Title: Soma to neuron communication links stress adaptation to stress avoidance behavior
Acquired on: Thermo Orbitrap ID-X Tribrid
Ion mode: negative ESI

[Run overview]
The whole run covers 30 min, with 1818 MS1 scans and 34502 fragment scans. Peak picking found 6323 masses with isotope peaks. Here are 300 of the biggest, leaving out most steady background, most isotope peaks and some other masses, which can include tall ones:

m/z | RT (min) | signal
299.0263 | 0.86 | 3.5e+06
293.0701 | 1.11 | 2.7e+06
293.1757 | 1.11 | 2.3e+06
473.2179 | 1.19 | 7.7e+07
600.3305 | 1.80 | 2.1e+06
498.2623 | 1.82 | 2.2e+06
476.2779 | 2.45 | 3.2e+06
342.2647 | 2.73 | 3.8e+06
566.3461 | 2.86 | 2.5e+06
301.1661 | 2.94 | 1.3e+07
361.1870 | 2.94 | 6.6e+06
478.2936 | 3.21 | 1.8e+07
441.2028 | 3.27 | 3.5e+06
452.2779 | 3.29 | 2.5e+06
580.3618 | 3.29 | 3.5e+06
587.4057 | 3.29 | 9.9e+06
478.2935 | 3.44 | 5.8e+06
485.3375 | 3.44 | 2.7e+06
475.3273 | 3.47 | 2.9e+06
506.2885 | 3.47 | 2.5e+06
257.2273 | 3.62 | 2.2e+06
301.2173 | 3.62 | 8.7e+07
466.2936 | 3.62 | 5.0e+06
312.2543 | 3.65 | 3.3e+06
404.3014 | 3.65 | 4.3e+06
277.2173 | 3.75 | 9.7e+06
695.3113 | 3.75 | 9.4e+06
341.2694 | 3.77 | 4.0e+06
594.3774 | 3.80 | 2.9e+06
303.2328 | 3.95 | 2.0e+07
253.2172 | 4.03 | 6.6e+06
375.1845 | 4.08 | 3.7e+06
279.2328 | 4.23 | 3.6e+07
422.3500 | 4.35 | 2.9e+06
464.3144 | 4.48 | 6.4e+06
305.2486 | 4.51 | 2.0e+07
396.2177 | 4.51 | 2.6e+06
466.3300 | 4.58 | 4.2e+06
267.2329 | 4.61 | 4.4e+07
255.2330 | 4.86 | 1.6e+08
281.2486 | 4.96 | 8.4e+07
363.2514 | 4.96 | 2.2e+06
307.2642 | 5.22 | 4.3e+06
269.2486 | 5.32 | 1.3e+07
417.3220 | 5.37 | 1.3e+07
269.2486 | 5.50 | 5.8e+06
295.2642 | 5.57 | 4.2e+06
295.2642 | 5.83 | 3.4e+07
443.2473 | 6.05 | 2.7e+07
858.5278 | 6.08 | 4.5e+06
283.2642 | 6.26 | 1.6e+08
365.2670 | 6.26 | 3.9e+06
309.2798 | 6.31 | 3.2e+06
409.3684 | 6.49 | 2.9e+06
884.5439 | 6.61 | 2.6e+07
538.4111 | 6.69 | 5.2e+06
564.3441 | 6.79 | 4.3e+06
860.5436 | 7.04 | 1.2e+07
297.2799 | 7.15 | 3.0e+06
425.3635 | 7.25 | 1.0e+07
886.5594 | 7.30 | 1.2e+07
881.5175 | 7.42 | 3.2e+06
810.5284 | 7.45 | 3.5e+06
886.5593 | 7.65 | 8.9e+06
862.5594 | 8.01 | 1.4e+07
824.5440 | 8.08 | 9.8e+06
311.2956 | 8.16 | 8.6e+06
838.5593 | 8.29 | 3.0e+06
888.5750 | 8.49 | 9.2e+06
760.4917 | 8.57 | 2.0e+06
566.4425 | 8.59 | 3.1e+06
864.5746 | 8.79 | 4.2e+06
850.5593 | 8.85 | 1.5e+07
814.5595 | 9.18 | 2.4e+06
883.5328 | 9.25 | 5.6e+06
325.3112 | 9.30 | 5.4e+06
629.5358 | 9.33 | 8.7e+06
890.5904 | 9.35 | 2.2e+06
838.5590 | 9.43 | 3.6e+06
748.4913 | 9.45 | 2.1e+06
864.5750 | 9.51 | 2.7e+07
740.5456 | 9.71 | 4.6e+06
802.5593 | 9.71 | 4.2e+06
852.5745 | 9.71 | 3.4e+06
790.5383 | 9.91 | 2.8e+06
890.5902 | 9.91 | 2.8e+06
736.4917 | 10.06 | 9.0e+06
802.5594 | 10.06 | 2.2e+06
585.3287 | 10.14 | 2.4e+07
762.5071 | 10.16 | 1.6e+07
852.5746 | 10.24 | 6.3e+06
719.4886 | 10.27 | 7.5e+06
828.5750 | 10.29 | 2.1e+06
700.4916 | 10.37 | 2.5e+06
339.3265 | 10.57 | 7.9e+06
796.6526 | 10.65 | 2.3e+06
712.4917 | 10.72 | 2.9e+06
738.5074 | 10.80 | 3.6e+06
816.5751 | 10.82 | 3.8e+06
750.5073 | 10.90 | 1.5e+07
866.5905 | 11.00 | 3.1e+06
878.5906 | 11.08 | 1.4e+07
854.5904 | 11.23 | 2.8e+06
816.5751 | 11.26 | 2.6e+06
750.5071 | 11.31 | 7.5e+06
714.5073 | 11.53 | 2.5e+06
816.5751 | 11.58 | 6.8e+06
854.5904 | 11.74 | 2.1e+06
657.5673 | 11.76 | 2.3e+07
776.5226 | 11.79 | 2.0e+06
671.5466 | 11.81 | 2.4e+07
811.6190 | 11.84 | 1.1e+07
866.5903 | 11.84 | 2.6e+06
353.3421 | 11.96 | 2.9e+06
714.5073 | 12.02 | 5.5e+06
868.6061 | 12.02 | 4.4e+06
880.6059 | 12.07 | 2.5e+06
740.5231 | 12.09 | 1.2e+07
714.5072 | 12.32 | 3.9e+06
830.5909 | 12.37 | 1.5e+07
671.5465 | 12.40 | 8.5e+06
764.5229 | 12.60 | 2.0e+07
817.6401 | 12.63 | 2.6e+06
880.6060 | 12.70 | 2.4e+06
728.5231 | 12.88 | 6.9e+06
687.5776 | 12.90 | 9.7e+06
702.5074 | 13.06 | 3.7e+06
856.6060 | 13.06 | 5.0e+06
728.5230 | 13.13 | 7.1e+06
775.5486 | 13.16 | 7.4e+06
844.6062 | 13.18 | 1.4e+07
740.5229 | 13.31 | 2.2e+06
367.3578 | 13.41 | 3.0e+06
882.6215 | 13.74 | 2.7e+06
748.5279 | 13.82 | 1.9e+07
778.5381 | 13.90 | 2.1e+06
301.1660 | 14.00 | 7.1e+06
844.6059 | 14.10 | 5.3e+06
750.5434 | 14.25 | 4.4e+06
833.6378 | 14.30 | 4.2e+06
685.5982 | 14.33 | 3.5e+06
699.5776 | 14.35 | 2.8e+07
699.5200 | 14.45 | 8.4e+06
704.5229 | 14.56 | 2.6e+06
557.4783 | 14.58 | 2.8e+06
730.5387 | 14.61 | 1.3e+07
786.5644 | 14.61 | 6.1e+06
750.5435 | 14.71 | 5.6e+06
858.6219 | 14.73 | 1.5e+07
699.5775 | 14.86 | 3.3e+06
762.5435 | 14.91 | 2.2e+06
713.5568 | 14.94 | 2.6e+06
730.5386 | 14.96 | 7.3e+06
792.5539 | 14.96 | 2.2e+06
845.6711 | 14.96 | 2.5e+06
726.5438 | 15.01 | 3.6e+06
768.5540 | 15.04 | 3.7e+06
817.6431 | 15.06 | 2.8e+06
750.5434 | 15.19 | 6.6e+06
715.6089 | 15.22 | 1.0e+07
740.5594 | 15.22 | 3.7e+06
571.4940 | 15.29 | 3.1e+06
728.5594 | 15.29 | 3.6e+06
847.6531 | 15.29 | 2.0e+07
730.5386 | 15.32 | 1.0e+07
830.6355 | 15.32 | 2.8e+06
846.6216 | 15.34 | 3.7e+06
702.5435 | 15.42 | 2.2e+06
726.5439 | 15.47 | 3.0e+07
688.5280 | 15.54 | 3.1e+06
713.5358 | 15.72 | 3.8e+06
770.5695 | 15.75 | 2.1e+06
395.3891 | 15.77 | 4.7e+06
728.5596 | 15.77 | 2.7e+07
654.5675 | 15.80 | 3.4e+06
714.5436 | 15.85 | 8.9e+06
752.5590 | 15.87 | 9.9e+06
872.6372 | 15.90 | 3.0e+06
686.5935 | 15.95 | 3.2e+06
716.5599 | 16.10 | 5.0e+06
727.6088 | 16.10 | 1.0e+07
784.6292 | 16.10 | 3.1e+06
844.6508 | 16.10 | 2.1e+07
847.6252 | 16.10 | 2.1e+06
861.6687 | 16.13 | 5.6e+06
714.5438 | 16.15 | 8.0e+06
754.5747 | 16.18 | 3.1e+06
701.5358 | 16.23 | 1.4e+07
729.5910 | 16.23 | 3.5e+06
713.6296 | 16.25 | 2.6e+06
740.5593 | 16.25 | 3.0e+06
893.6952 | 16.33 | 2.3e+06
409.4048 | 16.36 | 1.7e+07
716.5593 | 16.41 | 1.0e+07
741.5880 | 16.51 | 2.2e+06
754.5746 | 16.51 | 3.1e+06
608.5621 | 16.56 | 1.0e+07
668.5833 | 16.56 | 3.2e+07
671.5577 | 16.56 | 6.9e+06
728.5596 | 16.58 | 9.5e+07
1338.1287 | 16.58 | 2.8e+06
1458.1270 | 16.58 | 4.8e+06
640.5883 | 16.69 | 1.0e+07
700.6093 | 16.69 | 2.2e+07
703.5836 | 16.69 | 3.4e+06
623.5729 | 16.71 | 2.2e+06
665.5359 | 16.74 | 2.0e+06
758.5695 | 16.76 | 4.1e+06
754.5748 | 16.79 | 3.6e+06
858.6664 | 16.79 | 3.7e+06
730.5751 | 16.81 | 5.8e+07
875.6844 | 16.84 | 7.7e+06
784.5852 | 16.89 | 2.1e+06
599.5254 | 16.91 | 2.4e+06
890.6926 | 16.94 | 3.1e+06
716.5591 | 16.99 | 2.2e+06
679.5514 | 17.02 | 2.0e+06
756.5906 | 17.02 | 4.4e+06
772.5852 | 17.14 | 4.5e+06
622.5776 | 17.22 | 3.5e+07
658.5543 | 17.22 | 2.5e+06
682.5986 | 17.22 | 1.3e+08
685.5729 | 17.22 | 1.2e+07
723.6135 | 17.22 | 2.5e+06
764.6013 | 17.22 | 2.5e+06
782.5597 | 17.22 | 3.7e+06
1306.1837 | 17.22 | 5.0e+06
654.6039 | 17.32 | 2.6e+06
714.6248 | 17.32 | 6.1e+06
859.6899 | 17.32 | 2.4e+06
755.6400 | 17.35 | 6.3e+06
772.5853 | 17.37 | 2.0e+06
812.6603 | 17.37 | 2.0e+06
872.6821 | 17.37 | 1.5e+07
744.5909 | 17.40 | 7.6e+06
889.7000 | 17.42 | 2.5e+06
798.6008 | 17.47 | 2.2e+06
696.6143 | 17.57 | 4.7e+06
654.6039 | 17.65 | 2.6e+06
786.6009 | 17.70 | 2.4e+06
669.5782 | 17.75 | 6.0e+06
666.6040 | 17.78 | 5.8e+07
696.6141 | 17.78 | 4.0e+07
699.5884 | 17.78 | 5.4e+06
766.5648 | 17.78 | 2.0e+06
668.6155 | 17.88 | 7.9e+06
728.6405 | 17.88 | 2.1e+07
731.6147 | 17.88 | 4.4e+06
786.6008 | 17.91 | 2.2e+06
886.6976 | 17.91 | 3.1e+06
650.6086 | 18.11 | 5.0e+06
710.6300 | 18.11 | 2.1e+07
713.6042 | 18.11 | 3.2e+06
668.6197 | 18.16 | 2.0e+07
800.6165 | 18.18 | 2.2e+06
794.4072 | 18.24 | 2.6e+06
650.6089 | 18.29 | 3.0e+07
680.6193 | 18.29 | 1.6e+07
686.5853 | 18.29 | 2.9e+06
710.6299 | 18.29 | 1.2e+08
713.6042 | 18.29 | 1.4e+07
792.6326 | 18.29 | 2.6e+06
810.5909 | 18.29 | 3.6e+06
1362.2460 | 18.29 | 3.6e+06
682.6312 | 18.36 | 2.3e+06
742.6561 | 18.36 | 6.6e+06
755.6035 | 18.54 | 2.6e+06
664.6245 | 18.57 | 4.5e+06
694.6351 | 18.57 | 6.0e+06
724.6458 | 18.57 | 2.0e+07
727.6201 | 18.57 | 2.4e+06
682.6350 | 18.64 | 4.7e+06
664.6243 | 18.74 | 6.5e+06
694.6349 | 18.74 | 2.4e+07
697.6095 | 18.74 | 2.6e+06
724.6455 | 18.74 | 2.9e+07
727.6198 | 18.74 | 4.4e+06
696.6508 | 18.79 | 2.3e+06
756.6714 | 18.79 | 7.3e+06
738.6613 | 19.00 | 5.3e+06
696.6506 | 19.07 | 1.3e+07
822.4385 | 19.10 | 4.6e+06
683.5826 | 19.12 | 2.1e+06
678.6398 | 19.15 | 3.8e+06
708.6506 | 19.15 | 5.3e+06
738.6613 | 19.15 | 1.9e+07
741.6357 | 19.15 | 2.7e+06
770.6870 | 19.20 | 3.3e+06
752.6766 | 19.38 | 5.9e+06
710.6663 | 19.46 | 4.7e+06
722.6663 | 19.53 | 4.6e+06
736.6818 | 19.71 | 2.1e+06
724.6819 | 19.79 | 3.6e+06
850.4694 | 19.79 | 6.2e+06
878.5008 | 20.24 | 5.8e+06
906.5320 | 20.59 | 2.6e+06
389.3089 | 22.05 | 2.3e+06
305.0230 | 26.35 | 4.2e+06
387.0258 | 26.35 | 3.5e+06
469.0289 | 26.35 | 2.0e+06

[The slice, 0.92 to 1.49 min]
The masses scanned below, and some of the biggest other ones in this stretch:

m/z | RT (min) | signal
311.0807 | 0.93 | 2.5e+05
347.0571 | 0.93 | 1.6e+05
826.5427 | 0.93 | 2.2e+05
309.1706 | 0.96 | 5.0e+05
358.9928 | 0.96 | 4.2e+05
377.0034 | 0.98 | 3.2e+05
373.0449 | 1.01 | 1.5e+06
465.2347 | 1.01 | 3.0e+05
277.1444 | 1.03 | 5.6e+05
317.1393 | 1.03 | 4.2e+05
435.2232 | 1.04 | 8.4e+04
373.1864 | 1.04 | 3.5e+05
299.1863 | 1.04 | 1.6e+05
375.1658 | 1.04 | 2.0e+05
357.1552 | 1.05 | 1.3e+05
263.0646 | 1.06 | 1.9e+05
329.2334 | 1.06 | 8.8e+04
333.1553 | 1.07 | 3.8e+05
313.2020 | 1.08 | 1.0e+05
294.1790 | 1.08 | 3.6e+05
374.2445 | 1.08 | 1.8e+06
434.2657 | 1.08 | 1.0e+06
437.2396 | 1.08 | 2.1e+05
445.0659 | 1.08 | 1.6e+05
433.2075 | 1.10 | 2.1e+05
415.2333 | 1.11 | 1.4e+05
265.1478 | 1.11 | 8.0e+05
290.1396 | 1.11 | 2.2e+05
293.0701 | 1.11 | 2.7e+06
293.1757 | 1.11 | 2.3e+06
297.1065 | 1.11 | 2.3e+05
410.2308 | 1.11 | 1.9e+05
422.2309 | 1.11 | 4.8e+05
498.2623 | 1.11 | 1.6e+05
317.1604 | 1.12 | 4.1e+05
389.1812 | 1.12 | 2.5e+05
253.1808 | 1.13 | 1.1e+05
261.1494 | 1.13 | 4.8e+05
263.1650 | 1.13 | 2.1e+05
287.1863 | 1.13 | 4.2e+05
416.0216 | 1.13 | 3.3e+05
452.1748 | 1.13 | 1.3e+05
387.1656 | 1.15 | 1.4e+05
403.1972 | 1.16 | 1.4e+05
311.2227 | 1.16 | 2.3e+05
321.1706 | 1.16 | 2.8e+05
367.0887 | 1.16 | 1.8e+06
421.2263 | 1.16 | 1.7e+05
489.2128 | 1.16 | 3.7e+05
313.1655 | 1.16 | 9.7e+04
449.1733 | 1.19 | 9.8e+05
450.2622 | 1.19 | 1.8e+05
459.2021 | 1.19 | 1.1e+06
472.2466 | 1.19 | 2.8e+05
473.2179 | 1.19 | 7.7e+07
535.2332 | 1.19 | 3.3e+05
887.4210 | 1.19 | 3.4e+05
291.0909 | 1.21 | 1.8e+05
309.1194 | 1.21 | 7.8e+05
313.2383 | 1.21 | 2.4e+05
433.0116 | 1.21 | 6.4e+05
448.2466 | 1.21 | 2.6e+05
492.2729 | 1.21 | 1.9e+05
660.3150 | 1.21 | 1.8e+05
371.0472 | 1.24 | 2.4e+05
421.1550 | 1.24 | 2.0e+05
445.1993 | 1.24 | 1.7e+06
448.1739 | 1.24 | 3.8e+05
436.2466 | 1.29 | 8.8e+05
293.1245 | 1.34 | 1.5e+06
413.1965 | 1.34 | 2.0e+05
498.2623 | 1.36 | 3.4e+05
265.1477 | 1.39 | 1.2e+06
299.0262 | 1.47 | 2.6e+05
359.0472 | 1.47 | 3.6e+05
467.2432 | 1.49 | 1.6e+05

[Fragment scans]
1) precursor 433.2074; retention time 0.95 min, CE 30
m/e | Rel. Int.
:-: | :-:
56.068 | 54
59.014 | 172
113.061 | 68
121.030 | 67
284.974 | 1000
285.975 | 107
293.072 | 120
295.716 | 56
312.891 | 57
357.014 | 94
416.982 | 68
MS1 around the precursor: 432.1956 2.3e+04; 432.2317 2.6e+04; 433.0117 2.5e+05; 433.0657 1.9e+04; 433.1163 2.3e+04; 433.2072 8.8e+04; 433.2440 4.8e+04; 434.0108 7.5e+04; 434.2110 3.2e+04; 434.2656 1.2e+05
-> Ion formula probably C20H33O10-. This scan alone may not settle the call. Some main peaks are unassigned, so the spectrum may be mixed. The spectrum may be mixed.

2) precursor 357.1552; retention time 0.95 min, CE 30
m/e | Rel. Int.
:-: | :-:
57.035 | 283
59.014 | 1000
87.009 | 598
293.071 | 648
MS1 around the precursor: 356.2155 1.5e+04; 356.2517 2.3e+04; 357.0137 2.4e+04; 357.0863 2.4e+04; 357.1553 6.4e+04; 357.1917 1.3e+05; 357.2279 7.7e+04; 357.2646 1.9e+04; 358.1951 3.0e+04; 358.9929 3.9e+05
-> Fragment formulas: 87.009 C3H3O3-, 59.014 C2H3O2-, 57.035 C3H5O-. Ion formula probably C17H25O8-. The spectrum may be mixed.

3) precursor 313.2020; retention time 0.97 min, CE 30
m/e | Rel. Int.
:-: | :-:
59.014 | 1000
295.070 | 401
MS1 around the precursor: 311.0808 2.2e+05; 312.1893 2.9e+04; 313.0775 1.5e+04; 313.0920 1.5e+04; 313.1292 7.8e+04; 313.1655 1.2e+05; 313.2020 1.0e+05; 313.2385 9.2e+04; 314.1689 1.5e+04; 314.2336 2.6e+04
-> Ion formula probably C17H29O5-. The spectrum may be mixed.

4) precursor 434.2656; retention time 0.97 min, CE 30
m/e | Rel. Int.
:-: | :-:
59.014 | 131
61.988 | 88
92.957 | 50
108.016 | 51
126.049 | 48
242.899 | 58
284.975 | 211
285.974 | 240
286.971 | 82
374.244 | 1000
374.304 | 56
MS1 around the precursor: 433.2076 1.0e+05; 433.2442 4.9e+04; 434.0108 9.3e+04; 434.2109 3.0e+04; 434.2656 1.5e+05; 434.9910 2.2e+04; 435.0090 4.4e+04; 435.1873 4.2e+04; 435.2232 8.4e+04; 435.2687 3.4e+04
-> Precursor loses C2H4O2 to 374.244. Candidate ion formulas, none certain: C23H36N3O5-, score 0.41. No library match. The spectrum may be mixed.

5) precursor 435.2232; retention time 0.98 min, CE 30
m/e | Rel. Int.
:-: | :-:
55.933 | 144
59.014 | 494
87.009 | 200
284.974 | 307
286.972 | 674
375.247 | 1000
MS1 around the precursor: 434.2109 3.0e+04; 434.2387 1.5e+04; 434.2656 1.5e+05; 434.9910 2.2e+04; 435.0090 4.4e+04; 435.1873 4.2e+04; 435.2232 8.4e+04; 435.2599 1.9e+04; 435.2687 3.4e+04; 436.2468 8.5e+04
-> Ion formula probably C20H35O10-. This ion alone may not settle the call. Some main peaks are unassigned, so the spectrum may be mixed. The spectrum may be mixed.

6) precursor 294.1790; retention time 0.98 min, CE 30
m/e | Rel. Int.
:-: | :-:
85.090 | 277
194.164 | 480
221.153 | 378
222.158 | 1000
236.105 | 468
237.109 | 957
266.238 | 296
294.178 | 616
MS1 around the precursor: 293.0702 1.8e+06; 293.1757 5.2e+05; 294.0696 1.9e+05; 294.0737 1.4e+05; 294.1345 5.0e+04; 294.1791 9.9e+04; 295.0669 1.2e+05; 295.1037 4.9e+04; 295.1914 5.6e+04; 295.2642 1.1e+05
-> The ion is C17H25O4-. What was isolated is the M+1 isotope of that ion. The spectrum may be mixed.

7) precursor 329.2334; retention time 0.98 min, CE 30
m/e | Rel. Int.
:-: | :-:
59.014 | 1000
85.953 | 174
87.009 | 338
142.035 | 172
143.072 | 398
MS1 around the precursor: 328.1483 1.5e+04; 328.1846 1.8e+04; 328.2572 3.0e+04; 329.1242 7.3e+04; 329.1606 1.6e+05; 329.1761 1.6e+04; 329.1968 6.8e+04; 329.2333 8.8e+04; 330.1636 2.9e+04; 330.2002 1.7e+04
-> Assigned ions: 143.072 C7H11O3-, 87.009 C3H3O3-, 59.014 C2H3O2-. Ion formula probably C18H33O5-. The spectrum may be mixed.

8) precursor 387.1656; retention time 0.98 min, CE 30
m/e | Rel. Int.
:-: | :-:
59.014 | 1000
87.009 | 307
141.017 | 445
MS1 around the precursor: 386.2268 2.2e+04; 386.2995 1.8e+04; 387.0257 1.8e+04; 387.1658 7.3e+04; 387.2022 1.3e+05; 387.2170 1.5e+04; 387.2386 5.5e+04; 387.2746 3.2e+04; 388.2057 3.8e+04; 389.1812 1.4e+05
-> Ion formula probably C18H27O9-. This scan alone may not settle the call. The spectrum may be mixed.

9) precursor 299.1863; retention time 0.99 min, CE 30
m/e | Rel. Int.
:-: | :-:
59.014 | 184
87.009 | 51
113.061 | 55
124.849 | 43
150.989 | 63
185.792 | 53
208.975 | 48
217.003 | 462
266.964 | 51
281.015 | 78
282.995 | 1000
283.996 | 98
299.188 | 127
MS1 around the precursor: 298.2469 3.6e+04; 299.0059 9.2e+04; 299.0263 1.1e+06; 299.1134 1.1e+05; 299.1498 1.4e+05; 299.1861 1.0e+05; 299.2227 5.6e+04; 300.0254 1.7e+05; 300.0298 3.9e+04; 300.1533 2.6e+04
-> The ion is C16H27O5-. This ion alone may not settle the call. The spectrum may be mixed.

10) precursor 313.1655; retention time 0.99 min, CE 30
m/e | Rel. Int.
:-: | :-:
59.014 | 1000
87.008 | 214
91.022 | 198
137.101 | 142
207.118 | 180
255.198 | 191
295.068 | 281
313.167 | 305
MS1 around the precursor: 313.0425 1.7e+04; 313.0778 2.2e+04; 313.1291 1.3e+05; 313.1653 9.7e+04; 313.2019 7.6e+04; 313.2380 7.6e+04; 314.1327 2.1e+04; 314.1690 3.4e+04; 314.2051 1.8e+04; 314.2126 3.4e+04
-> The ion is C16H25O6-. This scan alone may not settle the call. The spectrum may be mixed.

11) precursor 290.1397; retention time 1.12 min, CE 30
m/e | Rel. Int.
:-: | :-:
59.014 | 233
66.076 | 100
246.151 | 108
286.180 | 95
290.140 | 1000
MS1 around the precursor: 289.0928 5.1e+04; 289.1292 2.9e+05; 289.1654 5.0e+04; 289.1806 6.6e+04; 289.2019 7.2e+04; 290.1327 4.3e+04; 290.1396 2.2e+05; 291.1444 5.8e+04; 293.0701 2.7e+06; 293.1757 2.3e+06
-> Precursor loses CO2 to 246.151. Peaks explained: 246.151 C15H20NO2-, 59.014 C2H3O2-. Likely formula C16H21NO4 ([M-H]-, ion C16H20NO4-).

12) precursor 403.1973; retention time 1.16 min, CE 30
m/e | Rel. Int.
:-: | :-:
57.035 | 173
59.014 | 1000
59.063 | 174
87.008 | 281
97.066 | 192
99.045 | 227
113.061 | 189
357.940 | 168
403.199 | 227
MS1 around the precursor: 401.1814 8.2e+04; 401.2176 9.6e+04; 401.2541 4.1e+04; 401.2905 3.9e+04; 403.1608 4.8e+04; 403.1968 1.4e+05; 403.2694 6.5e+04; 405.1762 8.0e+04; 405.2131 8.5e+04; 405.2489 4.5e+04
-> The ion is C19H31O9-.

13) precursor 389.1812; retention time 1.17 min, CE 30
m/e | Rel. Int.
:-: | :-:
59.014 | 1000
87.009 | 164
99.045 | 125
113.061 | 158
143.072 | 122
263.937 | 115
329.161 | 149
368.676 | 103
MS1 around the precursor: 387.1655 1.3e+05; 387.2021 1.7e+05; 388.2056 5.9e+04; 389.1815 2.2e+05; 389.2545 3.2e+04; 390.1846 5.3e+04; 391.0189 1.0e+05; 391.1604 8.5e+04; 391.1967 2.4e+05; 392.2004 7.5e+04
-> Fragments: 113.061 C6H9O2-, 87.009 C3H3O3-, 59.014 C2H3O2-. The ion is C18H29O9-.

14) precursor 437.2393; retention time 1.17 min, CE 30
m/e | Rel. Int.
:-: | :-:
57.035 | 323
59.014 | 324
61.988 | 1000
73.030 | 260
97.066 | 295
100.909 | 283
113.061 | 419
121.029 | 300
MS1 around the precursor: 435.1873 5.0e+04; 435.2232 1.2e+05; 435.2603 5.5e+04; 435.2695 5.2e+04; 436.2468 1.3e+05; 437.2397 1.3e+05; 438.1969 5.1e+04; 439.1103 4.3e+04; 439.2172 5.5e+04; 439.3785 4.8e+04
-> Ion formula probably C20H37O10-. This ion alone may not settle the call.

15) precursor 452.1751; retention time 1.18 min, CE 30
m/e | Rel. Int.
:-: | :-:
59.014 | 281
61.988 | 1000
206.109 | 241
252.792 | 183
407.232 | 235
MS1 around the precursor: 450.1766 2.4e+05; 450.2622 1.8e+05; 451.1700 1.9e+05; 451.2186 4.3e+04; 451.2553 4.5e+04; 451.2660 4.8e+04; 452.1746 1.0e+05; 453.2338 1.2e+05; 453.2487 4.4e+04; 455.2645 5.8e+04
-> Candidate ion formulas, none certain: C21H28FN3O5P-, score 0.85. If C21H28FN3O5P-: assigned ions: 206.109 C11H13FN3-, 59.014 C2H3O2-. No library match.

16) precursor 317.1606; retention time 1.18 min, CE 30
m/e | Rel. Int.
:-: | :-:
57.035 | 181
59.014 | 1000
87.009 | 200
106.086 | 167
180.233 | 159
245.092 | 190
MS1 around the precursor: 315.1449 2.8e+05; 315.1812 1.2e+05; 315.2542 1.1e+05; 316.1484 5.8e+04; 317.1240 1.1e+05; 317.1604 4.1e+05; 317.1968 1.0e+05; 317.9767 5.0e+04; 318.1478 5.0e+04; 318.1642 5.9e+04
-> The ion is C15H25O7-. This scan alone may not settle the call.

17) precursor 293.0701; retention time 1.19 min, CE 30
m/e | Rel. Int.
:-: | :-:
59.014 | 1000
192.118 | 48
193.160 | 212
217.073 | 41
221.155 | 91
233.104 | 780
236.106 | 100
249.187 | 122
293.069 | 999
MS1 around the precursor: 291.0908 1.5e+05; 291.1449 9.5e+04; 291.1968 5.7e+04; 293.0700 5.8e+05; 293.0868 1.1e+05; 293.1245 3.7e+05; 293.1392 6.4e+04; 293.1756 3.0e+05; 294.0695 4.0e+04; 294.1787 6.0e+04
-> Candidate ion formulas, none certain: C11H17O7S-, score 0.44. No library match. The spectrum may be mixed.

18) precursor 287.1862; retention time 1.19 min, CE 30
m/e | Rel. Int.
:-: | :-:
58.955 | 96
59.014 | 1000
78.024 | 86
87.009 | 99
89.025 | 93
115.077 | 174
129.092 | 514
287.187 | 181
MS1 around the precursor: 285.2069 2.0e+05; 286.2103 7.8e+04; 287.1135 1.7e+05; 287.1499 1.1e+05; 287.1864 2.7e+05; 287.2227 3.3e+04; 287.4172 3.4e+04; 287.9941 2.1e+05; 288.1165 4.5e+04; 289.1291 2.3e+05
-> Ion formula probably C15H27O5-. The spectrum may be mixed.

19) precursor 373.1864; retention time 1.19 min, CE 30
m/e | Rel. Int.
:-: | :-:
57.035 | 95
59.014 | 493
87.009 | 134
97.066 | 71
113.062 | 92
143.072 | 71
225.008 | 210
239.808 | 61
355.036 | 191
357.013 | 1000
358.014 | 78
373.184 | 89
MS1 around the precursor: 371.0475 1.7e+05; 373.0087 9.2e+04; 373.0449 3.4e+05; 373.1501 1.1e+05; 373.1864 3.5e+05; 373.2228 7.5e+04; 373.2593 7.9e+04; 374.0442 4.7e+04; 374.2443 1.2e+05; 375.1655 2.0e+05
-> The ion is C18H29O8-. This scan alone may not settle the call. Some main peaks are unassigned, so the spectrum may be mixed. The spectrum may be mixed.

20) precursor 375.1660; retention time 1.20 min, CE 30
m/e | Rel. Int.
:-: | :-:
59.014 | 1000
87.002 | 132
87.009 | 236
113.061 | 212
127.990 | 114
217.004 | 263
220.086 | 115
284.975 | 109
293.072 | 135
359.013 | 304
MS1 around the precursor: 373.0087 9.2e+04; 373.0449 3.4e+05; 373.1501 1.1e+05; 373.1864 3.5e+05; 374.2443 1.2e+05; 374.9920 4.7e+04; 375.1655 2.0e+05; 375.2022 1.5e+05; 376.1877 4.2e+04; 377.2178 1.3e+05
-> Peaks explained: 113.061 C6H9O2-, 87.009 C3H3O3-, 59.014 C2H3O2-. Ion formula probably C17H27O9-.

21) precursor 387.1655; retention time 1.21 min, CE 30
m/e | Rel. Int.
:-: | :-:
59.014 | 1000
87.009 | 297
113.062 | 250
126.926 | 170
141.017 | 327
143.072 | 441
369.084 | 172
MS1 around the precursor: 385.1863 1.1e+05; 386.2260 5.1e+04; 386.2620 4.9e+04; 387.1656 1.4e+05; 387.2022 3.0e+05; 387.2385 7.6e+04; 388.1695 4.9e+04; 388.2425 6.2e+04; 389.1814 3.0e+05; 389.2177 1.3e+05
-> Fragments: 143.072 C7H11O3-, 113.062 C6H9O2-, 87.009 C3H3O3-, 59.014 C2H3O2-. The ion is C18H27O9-.

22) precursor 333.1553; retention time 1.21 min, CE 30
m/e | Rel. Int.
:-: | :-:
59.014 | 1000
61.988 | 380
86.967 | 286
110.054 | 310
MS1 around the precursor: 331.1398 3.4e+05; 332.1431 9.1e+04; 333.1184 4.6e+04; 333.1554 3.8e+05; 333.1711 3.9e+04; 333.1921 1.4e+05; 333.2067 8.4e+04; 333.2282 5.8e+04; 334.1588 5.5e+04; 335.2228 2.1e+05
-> Ion formula probably C15H25O8-.

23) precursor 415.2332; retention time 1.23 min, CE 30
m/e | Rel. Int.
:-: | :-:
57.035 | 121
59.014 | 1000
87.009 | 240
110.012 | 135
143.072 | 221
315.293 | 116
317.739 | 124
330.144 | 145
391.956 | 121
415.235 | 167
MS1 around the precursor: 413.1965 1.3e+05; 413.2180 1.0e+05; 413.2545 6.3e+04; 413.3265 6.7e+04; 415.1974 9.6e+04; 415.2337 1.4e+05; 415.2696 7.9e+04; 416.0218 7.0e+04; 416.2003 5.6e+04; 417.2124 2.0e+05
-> Fragment formulas: 87.009 C3H3O3-, 59.014 C2H3O2-. The ion is C21H35O8-.

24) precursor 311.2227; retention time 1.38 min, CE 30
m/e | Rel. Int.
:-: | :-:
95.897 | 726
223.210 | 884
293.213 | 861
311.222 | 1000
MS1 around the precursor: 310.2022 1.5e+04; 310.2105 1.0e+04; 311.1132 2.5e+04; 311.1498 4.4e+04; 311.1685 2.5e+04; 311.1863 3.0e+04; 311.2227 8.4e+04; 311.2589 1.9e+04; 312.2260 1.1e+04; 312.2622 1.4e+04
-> Precursor loses H2O to 293.213. Likely formula C18H32O4 ([M-H]-, ion C18H31O4-). The spectrum may be mixed.

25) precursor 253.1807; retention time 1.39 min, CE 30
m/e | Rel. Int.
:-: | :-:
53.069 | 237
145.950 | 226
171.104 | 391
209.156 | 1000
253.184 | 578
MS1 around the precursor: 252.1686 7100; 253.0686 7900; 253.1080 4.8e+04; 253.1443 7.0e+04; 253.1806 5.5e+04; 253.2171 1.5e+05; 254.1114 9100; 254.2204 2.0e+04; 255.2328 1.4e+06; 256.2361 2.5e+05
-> Likely formula C15H26O3 ([M-H]-, ion C15H25O3-). The spectrum may be mixed.
Ranked candidates for C15H26O3 [M-H]-: Gloeosteretriol, CC1C(O)CC2(O)CC3(O)CC(C)(C)CC3C12C: 0.18 | not listed: 0.82

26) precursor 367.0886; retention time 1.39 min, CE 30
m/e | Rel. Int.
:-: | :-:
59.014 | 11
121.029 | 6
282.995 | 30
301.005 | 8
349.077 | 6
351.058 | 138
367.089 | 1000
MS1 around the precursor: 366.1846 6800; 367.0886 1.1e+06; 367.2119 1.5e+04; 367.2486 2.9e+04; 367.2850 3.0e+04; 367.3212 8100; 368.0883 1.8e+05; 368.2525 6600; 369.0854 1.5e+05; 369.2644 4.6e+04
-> Likely metal adduct ion.

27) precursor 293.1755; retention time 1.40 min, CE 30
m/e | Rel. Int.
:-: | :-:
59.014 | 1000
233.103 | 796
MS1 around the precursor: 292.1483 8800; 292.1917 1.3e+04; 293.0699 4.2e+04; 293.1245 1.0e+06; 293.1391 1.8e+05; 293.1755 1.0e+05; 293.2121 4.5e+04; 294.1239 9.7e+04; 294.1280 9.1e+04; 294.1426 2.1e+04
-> Ion formula probably C17H25O4-. This ion alone may not settle the call. The spectrum may be mixed.

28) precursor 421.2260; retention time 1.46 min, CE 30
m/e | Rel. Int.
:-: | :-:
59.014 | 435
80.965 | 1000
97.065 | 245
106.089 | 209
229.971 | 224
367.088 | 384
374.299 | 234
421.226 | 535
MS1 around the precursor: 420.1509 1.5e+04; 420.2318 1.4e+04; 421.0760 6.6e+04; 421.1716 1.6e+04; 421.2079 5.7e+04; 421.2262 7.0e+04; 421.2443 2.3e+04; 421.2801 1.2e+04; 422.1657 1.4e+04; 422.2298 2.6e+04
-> Formula: undetermined. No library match. The spectrum may be mixed.

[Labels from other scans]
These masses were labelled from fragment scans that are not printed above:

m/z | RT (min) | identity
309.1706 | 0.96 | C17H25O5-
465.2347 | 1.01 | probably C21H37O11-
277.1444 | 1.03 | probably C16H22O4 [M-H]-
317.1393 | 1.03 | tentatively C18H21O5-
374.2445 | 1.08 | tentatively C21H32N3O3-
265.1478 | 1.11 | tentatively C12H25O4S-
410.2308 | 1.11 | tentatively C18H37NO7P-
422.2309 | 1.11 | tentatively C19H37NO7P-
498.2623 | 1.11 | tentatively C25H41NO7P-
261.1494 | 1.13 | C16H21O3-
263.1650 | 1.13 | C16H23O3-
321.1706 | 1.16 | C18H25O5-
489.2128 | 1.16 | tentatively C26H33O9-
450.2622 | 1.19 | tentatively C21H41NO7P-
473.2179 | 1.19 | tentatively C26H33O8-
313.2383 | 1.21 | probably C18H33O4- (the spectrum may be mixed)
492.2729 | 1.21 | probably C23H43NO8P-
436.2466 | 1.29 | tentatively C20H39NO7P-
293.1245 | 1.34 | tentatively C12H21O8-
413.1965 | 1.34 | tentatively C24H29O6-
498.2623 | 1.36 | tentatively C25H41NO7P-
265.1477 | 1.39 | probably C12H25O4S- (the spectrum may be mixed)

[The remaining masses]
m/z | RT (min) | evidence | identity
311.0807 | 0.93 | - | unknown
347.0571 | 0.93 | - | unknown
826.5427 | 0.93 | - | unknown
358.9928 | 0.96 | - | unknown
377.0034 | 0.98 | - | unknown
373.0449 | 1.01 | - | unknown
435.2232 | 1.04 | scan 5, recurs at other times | tentatively C20H35O10- (the spectrum may be mixed) (perhaps background, or a peak's tail)
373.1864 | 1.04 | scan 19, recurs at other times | probably C18H29O8- (the spectrum may be mixed) (perhaps background, or a peak's tail)
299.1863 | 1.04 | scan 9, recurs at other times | probably C16H27O5- (the spectrum may be mixed) (perhaps background, or a peak's tail)
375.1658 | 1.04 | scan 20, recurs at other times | tentatively C17H27O9- (perhaps background, or a peak's tail)
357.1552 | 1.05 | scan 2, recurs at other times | tentatively C17H25O8- (the spectrum may be mixed) (perhaps background, or a peak's tail)
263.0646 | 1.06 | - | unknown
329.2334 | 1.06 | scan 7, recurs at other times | tentatively C18H33O5- (the spectrum may be mixed) (perhaps background, or a peak's tail)
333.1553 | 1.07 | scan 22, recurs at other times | tentatively C15H25O8- (perhaps background, or a peak's tail)
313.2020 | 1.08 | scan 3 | tentatively C17H29O5- (the spectrum may be mixed)
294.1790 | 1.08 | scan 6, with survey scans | probably an isotope peak of 293.1757
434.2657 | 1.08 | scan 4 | unknown
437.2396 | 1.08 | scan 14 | tentatively C20H37O10-
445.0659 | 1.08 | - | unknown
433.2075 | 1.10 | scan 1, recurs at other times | tentatively C20H33O10- (the spectrum may be mixed) (perhaps background, or a peak's tail)
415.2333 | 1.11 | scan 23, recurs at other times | C21H35O8- (perhaps background, or a peak's tail)
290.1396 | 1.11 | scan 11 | probably C16H21NO4 [M-H]-
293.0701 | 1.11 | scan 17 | unknown
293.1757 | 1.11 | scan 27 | tentatively C17H25O4- (the spectrum may be mixed)
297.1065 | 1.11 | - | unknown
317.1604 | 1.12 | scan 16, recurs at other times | probably C15H25O7- (perhaps background, or a peak's tail)
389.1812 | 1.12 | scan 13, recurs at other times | C18H29O9- (perhaps background, or a peak's tail)
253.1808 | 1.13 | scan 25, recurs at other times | probably C15H26O3 [M-H]- (the spectrum may be mixed) (perhaps background, or a peak's tail)
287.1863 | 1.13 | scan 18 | tentatively C15H27O5- (the spectrum may be mixed)
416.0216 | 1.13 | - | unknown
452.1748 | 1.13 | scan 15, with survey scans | probably an isotope peak of 449.1733
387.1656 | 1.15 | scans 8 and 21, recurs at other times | tentatively C18H27O9- (the spectrum may be mixed) (perhaps background, or a peak's tail)
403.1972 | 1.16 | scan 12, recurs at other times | C19H31O9- (perhaps background, or a peak's tail)
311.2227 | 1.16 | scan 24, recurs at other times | probably C18H32O4 [M-H]- (the spectrum may be mixed) (perhaps background, or a peak's tail)
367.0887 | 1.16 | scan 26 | probably a metal adduct ion
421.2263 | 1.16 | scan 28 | unknown
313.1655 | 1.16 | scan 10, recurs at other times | probably C16H25O6- (the spectrum may be mixed) (perhaps background, or a peak's tail)
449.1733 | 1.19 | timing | probably [M+Cl]- of the molecule that gives 473.2179 (tentatively C24H30O6)
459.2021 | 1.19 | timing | probably [M+HCOO]- of the molecule that gives 473.2179 (tentatively C24H30O6)
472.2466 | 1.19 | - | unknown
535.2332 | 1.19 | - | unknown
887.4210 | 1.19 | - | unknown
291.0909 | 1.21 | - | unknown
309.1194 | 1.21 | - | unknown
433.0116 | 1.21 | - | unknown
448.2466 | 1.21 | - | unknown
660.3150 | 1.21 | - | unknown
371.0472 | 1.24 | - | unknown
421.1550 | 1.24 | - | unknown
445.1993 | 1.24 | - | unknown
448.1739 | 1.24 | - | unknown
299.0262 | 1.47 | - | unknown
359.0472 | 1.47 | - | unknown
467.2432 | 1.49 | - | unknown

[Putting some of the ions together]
- At 1.19 min, 3 masses probably come from one molecule, C24H30O6: 473.2179 [M+CH3COO]-, 459.2021 [M+HCOO]- and 449.1733 [M+Cl]-.